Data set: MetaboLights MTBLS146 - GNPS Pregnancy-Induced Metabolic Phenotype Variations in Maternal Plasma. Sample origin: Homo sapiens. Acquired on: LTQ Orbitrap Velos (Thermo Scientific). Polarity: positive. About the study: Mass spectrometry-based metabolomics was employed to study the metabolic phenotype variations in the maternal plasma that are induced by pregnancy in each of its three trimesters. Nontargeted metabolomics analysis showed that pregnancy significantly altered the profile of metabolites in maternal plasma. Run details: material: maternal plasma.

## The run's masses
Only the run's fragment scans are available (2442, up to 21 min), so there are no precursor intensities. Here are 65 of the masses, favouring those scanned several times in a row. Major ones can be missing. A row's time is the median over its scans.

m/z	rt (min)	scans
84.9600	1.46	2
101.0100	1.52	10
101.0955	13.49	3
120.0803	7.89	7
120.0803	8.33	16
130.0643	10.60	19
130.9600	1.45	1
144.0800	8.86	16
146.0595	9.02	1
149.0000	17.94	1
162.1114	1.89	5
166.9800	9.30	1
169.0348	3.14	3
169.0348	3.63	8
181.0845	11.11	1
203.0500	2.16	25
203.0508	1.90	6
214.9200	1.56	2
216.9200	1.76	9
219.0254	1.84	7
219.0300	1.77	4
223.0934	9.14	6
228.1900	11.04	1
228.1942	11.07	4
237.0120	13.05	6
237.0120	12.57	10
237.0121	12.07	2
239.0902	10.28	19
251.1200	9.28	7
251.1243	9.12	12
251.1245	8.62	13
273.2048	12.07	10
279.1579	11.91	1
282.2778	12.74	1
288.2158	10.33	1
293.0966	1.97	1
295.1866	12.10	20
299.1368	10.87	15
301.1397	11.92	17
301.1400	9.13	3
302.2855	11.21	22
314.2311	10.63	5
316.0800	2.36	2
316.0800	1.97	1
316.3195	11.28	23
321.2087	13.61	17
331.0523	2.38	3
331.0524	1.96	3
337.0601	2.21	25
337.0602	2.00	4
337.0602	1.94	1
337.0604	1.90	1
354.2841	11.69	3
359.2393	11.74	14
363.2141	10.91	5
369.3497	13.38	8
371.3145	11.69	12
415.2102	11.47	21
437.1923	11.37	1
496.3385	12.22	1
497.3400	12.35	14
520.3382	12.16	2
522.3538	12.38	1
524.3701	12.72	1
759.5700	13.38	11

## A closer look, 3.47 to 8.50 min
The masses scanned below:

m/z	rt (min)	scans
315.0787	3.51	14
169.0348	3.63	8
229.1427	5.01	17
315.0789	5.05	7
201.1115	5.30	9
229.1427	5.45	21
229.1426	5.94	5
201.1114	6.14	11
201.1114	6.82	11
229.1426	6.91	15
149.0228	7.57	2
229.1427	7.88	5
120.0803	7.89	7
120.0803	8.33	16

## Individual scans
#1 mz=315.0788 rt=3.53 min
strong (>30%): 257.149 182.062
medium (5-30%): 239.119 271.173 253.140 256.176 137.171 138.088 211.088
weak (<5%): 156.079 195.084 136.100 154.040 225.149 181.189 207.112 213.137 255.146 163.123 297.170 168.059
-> Tentative composition C10H16N2NaO8+. A better scan would help confirm this. Much of the strong signal is not assigned to this ion.

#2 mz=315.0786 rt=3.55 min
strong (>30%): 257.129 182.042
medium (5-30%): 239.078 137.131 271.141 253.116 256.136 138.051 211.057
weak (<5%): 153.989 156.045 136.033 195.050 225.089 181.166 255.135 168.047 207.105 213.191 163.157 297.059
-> Tentative composition C10H16N2NaO8+. A better scan would help confirm this. Much of the strong signal is not assigned to this ion.

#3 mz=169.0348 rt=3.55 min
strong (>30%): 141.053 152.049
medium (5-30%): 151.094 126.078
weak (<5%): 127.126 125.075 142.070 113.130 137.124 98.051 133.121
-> Tentative composition C5H5N4O3+. A better scan would help confirm this. Much of the strong signal is not assigned to this ion.

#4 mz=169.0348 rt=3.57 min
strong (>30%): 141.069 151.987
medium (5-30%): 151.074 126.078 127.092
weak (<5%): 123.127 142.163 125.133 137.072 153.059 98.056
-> Tentative composition C5H5N4O3+. A better scan would help confirm this. Much of the strong signal is not assigned to this ion.

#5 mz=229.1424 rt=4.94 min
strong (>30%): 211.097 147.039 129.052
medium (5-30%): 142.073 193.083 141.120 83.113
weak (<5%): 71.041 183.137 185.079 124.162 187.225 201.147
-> Tentative composition C12H21O4+. A better scan would help confirm this. Much of the strong signal is not assigned to this ion.

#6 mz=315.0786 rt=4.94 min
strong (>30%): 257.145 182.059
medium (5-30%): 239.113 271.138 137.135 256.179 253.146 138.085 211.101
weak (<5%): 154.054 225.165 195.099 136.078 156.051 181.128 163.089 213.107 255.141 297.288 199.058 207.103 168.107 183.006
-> Tentative composition C10H16N2NaO8+. A better scan would help confirm this. Much of the strong signal is not assigned to this ion.

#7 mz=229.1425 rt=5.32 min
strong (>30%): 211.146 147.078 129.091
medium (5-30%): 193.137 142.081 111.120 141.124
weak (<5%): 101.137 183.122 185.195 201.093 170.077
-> Tentative composition C12H21O4+. A better scan would help confirm this. Much of the strong signal is not assigned to this ion.

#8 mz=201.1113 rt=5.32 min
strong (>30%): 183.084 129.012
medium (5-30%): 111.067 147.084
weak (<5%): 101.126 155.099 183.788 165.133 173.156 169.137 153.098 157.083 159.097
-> Tentative composition C10H17O4+. A better scan would help confirm this. Much of the strong signal is not assigned to this ion.

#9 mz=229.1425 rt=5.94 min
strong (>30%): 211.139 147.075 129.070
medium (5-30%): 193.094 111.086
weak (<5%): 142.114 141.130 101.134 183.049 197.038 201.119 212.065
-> Tentative composition C12H21O4+. A better scan would help confirm this. Much of the strong signal is not assigned to this ion.

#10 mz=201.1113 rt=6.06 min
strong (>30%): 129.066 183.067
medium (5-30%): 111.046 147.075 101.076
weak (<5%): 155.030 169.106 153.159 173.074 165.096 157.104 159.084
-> Tentative composition C10H17O4+. A better scan would help confirm this. Much of the strong signal is not assigned to this ion.

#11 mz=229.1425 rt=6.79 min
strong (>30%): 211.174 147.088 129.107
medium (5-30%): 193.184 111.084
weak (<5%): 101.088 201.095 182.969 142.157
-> Tentative composition C12H21O4+. A better scan would help confirm this. Much of the strong signal is not assigned to this ion.

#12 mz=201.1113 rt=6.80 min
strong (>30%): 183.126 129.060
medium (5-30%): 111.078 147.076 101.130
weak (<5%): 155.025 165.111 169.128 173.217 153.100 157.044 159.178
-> Tentative composition C10H17O4+. A better scan would help confirm this. Much of the strong signal is not assigned to this ion.

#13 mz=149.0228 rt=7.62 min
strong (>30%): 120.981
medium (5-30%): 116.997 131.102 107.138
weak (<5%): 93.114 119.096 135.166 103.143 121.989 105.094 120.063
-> Likely inorganic or metal-containing ion. A better scan would help confirm this.

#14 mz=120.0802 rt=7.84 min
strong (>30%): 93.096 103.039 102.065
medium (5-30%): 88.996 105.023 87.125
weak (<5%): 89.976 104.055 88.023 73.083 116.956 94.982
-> Tentative composition C8H10N+. A better scan would help confirm this. Much of the strong signal is not assigned to this ion.

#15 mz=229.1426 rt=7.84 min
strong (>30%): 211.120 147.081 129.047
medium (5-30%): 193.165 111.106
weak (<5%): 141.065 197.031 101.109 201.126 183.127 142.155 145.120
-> Tentative composition C12H21O4+. A better scan would help confirm this. Much of the strong signal is not assigned to this ion.

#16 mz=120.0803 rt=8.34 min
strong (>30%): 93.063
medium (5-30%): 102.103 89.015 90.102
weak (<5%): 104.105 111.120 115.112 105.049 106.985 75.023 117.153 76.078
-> Tentative composition C8H10N+. A better scan would help confirm this. Much of the strong signal is not assigned to this ion.

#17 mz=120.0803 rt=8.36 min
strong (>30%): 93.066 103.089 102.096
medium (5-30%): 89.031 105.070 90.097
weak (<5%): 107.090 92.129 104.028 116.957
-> Tentative composition C8H10N+. A better scan would help confirm this. Much of the strong signal is not assigned to this ion.

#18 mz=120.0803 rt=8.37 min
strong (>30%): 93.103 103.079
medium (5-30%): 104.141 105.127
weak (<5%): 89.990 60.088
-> Tentative composition C8H10N+. A better scan would help confirm this. Much of the strong signal is not assigned to this ion.

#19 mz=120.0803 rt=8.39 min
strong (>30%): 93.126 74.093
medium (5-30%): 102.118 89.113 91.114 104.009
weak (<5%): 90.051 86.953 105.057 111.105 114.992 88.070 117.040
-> Tentative composition C8H10N+. A better scan would help confirm this. Much of the strong signal is not assigned to this ion.

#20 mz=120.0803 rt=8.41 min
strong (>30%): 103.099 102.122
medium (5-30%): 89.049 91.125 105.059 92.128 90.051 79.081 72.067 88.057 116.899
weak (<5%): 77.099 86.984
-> Tentative composition C8H10N+. A better scan would help confirm this. Much of the strong signal is not assigned to this ion.

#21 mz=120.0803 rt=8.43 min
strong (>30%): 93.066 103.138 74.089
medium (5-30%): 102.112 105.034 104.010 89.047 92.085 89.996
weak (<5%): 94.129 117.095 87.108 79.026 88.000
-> Tentative composition C8H10N+. A better scan would help confirm this. Much of the strong signal is not assigned to this ion.

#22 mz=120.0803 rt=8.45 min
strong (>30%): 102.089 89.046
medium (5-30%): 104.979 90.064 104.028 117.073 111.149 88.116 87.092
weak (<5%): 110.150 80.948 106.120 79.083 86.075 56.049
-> Tentative composition C8H10N+. A better scan would help confirm this. Much of the strong signal is not assigned to this ion.

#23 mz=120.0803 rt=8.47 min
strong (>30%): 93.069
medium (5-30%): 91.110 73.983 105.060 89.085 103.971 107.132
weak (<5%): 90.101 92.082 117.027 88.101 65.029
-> Tentative composition C8H10N+. A better scan would help confirm this.
Annotated peaks:
- 93.069: C7H9+ (loss of HCN)

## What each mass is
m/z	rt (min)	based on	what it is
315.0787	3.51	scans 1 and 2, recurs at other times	tentatively C10H16N2NaO8+ (the spectrum may be mixed) (perhaps background, or a peak's tail)
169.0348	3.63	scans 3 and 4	tentatively C5H5N4O3+ (the spectrum may be mixed)
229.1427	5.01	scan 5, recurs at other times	tentatively C12H21O4+ (the spectrum may be mixed) (perhaps background, or a peak's tail)
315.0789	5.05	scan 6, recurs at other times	tentatively C10H16N2NaO8+ (the spectrum may be mixed) (perhaps background, or a peak's tail)
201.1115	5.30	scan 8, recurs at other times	tentatively C10H17O4+ (the spectrum may be mixed) (perhaps background, or a peak's tail)
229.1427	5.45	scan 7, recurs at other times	tentatively C12H21O4+ (the spectrum may be mixed) (perhaps background, or a peak's tail)
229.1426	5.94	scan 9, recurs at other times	tentatively C12H21O4+ (the spectrum may be mixed) (perhaps background, or a peak's tail)
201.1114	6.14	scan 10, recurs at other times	tentatively C10H17O4+ (the spectrum may be mixed) (perhaps background, or a peak's tail)
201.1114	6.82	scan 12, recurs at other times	tentatively C10H17O4+ (the spectrum may be mixed) (perhaps background, or a peak's tail)
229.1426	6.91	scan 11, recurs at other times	tentatively C12H21O4+ (the spectrum may be mixed) (perhaps background, or a peak's tail)
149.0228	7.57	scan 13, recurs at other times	probably an inorganic or metal-containing ion (perhaps background, or a peak's tail)
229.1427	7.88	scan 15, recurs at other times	tentatively C12H21O4+ (the spectrum may be mixed) (perhaps background, or a peak's tail)
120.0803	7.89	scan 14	tentatively C8H10N+ (the spectrum may be mixed)
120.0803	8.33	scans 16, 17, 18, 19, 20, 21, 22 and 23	tentatively C8H10N+ (the spectrum may be mixed)